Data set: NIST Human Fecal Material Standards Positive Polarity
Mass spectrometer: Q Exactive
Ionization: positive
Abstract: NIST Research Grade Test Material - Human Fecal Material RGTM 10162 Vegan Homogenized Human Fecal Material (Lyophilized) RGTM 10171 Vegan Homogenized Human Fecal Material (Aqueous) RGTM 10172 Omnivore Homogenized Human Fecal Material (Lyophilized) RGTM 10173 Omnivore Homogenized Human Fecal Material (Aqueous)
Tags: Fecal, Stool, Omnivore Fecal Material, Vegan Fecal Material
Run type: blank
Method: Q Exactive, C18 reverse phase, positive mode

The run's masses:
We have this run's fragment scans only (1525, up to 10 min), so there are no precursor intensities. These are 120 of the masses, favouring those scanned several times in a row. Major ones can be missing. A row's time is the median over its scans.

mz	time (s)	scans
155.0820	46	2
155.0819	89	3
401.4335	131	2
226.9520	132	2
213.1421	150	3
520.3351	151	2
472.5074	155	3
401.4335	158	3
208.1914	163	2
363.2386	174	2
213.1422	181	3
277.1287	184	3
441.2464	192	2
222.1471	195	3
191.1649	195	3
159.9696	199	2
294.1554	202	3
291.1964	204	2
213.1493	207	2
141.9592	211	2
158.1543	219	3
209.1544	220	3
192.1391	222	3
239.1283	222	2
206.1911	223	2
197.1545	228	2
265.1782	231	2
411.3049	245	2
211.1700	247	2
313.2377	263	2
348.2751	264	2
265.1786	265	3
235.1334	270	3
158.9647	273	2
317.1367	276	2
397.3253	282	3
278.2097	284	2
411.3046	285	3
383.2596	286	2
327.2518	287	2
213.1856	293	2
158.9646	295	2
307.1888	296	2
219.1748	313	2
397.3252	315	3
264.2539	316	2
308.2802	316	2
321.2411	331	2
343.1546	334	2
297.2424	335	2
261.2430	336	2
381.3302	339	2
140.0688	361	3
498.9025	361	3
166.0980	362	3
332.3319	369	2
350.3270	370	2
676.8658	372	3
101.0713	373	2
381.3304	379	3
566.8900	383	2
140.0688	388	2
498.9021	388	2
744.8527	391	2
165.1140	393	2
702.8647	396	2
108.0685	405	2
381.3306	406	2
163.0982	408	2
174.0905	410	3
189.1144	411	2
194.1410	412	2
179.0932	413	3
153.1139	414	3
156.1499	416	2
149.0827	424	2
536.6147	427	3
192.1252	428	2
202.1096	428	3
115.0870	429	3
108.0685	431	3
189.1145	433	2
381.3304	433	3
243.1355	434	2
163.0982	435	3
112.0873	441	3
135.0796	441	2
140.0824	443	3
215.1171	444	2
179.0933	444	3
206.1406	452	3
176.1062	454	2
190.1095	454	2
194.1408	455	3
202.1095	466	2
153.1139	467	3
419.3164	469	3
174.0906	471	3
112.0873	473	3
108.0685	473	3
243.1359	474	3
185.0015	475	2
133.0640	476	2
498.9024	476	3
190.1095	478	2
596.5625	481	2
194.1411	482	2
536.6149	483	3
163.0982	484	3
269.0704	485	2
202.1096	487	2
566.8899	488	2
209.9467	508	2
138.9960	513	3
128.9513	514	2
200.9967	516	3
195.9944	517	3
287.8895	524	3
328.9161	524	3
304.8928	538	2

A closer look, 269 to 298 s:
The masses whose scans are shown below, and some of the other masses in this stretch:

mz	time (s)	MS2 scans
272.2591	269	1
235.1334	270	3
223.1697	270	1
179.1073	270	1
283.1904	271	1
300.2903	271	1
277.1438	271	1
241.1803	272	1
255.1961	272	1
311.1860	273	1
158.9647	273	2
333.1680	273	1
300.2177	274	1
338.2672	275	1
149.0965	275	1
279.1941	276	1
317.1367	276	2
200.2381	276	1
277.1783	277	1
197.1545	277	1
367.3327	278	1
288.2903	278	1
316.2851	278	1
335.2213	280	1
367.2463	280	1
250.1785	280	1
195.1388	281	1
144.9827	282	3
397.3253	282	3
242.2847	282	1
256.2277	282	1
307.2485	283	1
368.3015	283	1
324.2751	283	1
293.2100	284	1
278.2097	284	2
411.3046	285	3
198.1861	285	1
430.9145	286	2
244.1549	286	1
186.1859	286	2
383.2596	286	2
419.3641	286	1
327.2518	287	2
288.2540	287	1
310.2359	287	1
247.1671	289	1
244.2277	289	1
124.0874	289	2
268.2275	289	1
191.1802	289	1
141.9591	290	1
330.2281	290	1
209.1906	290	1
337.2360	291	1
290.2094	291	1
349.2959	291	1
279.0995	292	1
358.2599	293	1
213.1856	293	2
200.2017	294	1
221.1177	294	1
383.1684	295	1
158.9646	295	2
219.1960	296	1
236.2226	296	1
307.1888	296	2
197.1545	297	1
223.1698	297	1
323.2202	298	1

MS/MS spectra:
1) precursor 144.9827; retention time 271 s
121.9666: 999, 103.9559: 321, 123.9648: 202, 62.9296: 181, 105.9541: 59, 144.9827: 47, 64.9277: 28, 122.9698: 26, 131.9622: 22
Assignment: Likely inorganic or metal-containing ion. Confidence 0.80.

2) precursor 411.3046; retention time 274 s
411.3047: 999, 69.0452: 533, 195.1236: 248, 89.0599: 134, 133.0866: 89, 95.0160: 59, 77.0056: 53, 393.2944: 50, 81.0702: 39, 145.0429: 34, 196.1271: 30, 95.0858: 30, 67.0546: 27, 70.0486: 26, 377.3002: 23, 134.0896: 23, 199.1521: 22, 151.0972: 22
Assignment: Low-mass fragments fit 133.0866 C6H13O3+, 95.0858 C7H11+, 89.0599 C4H9O2+, 81.0702 C6H9+, 69.0452 C3H5N2+. Often a marker: 133.0866 (polyethylene glycol unit), 89.0599 (polyethylene glycol unit); isomers are possible. No confident formula. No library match.

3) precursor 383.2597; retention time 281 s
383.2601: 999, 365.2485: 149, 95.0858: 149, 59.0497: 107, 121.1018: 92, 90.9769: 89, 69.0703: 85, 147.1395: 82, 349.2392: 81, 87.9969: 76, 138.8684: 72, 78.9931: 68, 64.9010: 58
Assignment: Fragment formulas: 365.2485 C25H33O2+, 95.0858 C7H11+, 59.0497 C3H7O+. Composition C25H35O3+; not identified further. Confidence 0.93.
Possible structures (probability): Ophiobolin A, CC(C)=CC1CC(C)C2(CCC3(C)CC4C(C(=O)CC4(C)O)C(C=O)=CCC32)O1 as [M+H-H2O]+: 0.24 | Ophiobolin J, CC(C)=CC1CC(C)C2(CCC3(C)CC4C(C)=CC(=O)C4=C(CO)C(O)CC32)O1 as [M+H-H2O]+: 0.12 | CCc1cc(C2CCC(C)CC2)ccc1-c1ccc(CO)c(OCCOC)c1 as [M+H]+: 0.05 | none of these: 0.59

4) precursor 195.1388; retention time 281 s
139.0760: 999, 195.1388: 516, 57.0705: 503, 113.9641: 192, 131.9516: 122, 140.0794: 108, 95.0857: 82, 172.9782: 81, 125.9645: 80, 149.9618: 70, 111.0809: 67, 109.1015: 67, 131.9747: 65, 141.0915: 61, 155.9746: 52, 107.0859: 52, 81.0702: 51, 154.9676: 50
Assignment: C12H19O2+; most likely C12H18O2 as [M+H]+. No structure assigned. Confidence 0.93.

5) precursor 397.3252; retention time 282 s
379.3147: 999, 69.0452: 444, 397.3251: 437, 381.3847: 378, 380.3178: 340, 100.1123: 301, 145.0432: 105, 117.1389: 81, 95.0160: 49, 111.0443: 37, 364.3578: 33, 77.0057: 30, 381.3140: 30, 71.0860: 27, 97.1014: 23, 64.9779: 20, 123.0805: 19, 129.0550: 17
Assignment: Mass differences fit H2O to 379.3147. Low-mass fragments fit 117.1389 C6H17N2+, 100.1123 C6H14N+, 69.0452 C3H5N2+. No confident formula. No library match.

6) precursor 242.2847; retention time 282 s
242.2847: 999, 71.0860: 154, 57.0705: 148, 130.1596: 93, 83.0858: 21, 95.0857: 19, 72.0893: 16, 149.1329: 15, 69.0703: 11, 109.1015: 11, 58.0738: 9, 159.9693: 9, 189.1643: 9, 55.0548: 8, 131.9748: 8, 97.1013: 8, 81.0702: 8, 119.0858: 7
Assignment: Assigned ions: 71.0860 C5H11+, 57.0705 C4H9+. Composition C16H36N+; not identified further. Confidence 1.00. Class: Organonitrogen compounds.

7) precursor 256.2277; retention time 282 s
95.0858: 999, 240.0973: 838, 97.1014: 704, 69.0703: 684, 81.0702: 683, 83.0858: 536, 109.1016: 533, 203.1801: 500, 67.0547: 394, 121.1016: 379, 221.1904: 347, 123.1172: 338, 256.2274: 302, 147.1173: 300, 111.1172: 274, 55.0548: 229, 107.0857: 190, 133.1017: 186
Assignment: Mass differences fit H2O + NH3 to 221.1904. Assigned ions: 97.1014 C7H13+, 95.0858 C7H11+. C15H30NO2+; most likely C15H26O2 as [M+NH4]+. No structure assigned. Confidence 0.89.

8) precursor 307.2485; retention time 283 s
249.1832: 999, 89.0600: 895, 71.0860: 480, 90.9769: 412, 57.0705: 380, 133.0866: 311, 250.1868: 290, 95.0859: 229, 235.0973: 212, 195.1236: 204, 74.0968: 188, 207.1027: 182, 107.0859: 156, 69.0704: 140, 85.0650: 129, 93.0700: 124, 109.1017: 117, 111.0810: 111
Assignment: Peaks explained: 195.1236 C8H19O5+, 133.0866 C6H13O3+, 95.0859 C7H11+, 89.0600 C4H9O2+, 71.0860 C5H11+, 57.0705 C4H9+. C16H35O5+; most likely C16H34O5 as [M+H]+. No structure assigned. Confidence 0.86.
Possible structures for C16H34O5 [M+H]+ (probability): CCCCCCCCOCCOCCOCCOCCO: 0.47 | none of these: 0.53

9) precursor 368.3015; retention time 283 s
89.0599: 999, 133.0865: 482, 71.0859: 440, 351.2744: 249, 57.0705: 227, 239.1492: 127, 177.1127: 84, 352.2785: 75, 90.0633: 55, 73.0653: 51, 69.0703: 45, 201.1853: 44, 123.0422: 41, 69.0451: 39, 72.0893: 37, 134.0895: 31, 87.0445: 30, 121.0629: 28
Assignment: C18H42NO6+; most likely C18H38O6 as [M+NH4]+. No structure assigned. Confidence 0.98.
Possible structures for C18H38O6 [M+NH4]+ (probability): 3,6,9,12,15-Pentaoxatricosan-1-ol, CCCCCCCCOCCOCCOCCOCCOCCO: 0.29 | CCC(C)CCCCOCCOCCOCCOCCOCCO: 0.11 | none of these: 0.60

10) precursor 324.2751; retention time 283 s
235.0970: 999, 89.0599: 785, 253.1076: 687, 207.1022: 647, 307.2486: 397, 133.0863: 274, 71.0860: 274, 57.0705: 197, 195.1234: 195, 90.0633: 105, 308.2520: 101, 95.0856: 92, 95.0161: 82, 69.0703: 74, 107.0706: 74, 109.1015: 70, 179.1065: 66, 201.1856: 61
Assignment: Appears at about the same time as scan 8, and together they fit one molecule, C16H34O5, as [M+H]+ there and [M+NH4]+ here. The ion is then C16H38NO5+.

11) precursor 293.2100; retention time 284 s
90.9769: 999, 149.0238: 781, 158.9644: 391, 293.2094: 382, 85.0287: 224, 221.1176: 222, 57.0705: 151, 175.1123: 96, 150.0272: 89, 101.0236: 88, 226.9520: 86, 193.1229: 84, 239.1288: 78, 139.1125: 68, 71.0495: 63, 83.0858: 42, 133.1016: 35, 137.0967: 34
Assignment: Composition C16H30NaO3+; not identified further. Another ion of the same compound would help confirm this.

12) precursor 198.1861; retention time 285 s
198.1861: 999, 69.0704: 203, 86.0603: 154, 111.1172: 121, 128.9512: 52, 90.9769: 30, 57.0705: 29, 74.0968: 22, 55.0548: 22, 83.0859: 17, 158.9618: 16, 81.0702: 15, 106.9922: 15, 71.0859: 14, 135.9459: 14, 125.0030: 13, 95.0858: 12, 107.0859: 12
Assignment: Low-mass fragments fit 111.1172 C8H15+, 86.0603 C4H8NO+, 74.0968 C4H12N+, 69.0704 C5H9+, 57.0705 C4H9+. Ranked ion formulas (unconfirmed): C12H24NO+ 0.79. If right, neutral C12H23NO, [M+H]+. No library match.

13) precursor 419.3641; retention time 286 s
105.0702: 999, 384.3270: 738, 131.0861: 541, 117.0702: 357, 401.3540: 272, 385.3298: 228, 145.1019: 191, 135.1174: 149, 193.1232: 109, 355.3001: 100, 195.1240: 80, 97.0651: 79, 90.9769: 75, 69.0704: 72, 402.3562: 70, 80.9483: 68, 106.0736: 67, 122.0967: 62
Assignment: Composition C26H47N2O2+; not identified further. Confidence 0.99.

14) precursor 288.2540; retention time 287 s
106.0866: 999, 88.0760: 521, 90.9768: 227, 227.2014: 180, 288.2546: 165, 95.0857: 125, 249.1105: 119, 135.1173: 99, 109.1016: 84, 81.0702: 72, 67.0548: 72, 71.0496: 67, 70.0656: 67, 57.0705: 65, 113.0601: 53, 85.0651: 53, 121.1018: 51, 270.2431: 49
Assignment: Fragment formulas: 227.2014 C14H27O2+, 106.0866 C4H12NO2+, 88.0760 C4H10NO+. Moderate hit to Lauryl diethanolamide, CCCCCCCCCCCC(=O)N(CCO)CCO; C16H33NO3 as [M+H]+. The formula is firmer than the structure. The spectrum does not place double bonds or branches.

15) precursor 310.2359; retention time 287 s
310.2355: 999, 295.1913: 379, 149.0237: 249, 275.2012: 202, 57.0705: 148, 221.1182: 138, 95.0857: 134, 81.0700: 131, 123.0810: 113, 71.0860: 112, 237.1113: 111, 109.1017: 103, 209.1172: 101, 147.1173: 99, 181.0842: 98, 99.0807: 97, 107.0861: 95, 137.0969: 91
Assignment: Elutes with scan 14, and together they fit one molecule, C16H33NO3, as [M+H]+ there and [M+Na]+ here. So this ion is probably C16H33NNaO3+.

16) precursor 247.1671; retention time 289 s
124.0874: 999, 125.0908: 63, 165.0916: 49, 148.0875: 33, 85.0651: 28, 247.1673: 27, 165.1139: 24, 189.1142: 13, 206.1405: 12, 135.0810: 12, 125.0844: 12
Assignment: Best ion formula, uncertain: C12H19N6+. Confidence 0.74.

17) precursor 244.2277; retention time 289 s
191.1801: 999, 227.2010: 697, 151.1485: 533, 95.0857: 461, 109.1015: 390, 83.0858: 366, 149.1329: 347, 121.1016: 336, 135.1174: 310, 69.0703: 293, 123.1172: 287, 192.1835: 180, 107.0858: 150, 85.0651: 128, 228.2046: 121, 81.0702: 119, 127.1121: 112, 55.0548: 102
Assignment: Composition C14H30NO2+; not identified further. Confidence 1.00.

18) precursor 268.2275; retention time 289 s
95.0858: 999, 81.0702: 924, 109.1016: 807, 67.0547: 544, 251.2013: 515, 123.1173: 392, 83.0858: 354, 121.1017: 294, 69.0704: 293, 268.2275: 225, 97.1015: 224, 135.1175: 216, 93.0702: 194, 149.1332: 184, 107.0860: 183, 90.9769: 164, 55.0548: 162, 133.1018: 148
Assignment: Fragment formulas: 109.1016 C8H13+, 95.0858 C7H11+, 81.0702 C6H9+, 67.0547 C5H7+. Composition C16H30NO2+; not identified further. Confidence 0.97.

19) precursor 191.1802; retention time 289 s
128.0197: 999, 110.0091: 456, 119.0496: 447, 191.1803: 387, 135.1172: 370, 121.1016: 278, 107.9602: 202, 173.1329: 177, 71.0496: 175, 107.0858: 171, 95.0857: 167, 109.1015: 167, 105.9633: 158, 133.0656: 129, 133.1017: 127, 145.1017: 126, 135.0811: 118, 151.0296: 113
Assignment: Mass differences fit C4H8 to 135.1172. Composition C14H23+; not identified further. This scan alone may not settle the call.

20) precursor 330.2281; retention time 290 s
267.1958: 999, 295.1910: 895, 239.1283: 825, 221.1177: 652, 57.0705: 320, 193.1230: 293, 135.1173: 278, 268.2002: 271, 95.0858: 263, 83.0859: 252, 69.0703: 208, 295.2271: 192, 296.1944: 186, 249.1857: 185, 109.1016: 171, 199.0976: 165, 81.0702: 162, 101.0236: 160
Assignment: C17H32NO5+; most likely C17H28O5 as [M+NH4]+. No structure assigned. Confidence 0.91.

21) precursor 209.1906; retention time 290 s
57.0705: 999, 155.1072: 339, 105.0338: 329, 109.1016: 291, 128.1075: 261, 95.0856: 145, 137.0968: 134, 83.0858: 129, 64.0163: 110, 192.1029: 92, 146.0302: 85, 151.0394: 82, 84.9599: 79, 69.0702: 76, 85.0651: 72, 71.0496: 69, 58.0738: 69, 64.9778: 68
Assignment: C14H25O+; most likely C14H24O as [M+H]+. No structure assigned. Confidence 0.80.

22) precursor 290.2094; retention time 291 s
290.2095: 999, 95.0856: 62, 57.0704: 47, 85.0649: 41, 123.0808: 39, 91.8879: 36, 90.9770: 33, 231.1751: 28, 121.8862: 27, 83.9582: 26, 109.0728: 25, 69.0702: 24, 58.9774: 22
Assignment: Composition C16H29NNaO2+; not identified further. Another ion of the same compound would help confirm this. Confidence 0.95.

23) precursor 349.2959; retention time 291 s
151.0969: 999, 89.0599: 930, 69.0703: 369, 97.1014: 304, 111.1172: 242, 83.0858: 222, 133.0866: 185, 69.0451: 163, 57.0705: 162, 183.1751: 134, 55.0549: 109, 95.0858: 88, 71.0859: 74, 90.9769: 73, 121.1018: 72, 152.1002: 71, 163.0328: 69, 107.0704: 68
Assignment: [M+H]+ of C19H40O5; a weak lead is 2-[2-[2-(2-undecoxyethoxy)ethoxy]ethoxy]ethanol, CCCCCCCCCCCOCCOCCOCCOCCO or something close to it. Confidence 0.50.

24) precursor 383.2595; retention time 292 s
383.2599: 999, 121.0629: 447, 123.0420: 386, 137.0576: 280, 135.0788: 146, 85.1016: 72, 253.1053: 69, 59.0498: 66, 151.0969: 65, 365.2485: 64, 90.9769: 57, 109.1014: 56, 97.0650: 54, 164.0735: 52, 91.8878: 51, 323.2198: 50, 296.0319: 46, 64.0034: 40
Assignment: Mass differences fit H2O to 365.2485. Best ion formula, uncertain: C25H35O3+. This scan alone may not settle the call. Much of the strong signal is not assigned to this ion.

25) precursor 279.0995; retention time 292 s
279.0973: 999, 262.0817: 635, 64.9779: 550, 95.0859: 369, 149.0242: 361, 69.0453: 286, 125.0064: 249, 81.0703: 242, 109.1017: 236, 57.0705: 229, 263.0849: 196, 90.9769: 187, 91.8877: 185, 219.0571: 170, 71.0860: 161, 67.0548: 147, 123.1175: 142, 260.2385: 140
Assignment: Low-mass fragments fit 109.1017 C8H13+, 95.0859 C7H11+, 81.0703 C6H9+, 69.0453 C3H5N2+, 57.0705 C4H9+. No confident formula. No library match.

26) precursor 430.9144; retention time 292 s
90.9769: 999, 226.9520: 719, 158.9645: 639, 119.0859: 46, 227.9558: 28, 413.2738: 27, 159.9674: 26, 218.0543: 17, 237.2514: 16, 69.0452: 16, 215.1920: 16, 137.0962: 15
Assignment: Likely salt cluster ion. Confidence 0.84.

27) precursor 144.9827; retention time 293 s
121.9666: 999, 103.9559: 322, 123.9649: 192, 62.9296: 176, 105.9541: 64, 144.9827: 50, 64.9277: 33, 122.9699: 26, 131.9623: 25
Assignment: Likely inorganic or metal-containing ion. Confidence 0.80.

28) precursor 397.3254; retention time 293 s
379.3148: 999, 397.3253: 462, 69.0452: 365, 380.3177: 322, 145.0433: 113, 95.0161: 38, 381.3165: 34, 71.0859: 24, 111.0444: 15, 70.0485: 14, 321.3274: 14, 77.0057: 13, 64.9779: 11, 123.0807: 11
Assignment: Mass differences fit H2O to 379.3148. Low-mass fragments fit 69.0452 C3H5N2+. No confident formula. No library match.

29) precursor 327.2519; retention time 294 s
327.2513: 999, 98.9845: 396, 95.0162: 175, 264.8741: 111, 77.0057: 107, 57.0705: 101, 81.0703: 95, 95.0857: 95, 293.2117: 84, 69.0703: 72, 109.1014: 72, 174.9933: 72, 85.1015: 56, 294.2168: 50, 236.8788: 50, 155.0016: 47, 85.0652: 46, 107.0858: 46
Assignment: Low-mass fragments fit 109.1014 C8H13+, 95.0857 C7H11+, 81.0703 C6H9+, 69.0703 C5H9+, 57.0705 C4H9+. No confident formula. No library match.

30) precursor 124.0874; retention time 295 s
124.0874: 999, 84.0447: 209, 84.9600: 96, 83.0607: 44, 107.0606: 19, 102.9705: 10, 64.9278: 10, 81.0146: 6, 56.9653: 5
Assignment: Fragments: 107.0606 C6H7N2+, 83.0607 C4H7N2+. Best ion formula, uncertain: C6H10N3+.

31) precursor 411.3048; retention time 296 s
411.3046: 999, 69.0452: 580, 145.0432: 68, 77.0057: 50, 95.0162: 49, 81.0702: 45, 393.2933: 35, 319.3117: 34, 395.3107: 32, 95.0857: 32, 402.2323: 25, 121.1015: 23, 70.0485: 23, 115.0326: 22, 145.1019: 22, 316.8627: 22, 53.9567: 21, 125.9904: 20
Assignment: Low-mass fragments fit 95.0857 C7H11+, 81.0702 C6H9+, 69.0452 C3H5N2+. Ranked ion formulas (unconfirmed): C23H43N2O2S+ 0.45. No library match.

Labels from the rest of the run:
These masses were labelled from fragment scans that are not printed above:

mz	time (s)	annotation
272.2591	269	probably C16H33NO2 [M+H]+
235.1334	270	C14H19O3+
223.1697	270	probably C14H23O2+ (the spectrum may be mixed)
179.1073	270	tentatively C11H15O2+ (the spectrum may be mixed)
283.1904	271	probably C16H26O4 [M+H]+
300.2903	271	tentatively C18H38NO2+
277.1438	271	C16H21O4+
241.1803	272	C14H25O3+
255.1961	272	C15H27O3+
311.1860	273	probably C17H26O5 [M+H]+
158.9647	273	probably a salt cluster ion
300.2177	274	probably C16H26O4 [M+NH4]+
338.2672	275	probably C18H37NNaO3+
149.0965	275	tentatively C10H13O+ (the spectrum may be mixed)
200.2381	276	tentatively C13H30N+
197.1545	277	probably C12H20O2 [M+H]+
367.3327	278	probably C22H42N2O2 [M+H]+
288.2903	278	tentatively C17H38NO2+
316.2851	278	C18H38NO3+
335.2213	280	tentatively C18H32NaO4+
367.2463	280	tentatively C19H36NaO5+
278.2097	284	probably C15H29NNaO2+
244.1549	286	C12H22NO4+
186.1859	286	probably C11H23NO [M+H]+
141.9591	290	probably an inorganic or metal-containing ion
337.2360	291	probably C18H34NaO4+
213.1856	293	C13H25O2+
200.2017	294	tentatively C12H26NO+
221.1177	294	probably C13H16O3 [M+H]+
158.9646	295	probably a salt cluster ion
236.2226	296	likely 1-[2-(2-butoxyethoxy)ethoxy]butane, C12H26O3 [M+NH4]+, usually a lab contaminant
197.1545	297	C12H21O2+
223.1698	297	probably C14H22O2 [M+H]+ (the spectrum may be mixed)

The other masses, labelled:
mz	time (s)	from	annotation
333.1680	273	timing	probably [M+Na]+ of the molecule that gives 311.1860 (C17H26O5)
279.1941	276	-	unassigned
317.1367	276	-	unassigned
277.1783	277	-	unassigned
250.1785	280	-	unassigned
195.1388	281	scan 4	probably C12H18O2 [M+H]+
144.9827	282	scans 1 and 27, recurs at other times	probably an inorganic or metal-containing ion (perhaps background, or a peak's tail)
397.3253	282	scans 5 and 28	unassigned
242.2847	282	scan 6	C16H36N+
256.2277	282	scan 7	probably C15H26O2 [M+NH4]+
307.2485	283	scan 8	probably C16H34O5 [M+H]+
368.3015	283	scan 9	probably C18H38O6 [M+NH4]+
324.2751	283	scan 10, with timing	probably [M+NH4]+ of the molecule that gives 307.2485 (C16H34O5)
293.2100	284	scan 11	probably C16H30NaO3+
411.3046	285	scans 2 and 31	unassigned
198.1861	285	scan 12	unassigned
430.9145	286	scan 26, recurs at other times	probably a salt cluster ion (perhaps background, or a peak's tail)
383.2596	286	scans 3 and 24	C25H35O3+
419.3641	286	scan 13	C26H47N2O2+
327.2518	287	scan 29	unassigned
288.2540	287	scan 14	tentatively Lauryl diethanolamide or an isomer, C16H33NO3 [M+H]+, usually a lab contaminant
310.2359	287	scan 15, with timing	probably [M+Na]+ of the molecule that gives 288.2540 (tentatively Lauryl diethanolamide or an isomer), usually a lab contaminant
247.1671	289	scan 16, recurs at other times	tentatively C12H19N6+ (perhaps background, or a peak's tail)
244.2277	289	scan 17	C14H30NO2+
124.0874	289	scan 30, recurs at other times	tentatively C6H10N3+ (perhaps background, or a peak's tail)
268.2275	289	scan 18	C16H30NO2+
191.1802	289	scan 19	probably C14H23+
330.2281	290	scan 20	probably C17H28O5 [M+NH4]+
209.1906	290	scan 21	probably C14H24O [M+H]+
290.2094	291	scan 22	probably C16H29NNaO2+
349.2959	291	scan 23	tentatively 2-[2-[2-(2-undecoxyethoxy)ethoxy]ethoxy]ethanol or an isomer, C19H40O5 [M+H]+, usually a lab contaminant
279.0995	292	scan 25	unassigned
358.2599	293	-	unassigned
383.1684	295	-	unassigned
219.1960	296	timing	probably [M+H]+ of the molecule that gives 236.2226 (likely 1-[2-(2-butoxyethoxy)ethoxy]butane), usually a lab contaminant
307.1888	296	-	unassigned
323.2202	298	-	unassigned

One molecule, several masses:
- At 273 s, 2 masses probably come from one molecule, C17H26O5: 311.1860 [M+H]+ and 333.1680 [M+Na]+.
- At 283 s, 2 masses probably come from one molecule, C16H34O5: 307.2485 [M+H]+ and 324.2751 [M+NH4]+.
- At 287 s, 2 masses probably come from one molecule, tentatively Lauryl diethanolamide or an isomer (C16H33NO3), usually a lab contaminant: 288.2540 [M+H]+ and 310.2359 [M+Na]+.
- At 296 s, 2 masses probably come from one molecule, likely 1-[2-(2-butoxyethoxy)ethoxy]butane (C12H26O3), usually a lab contaminant: 236.2226 [M+NH4]+ and 219.1960 [M+H]+.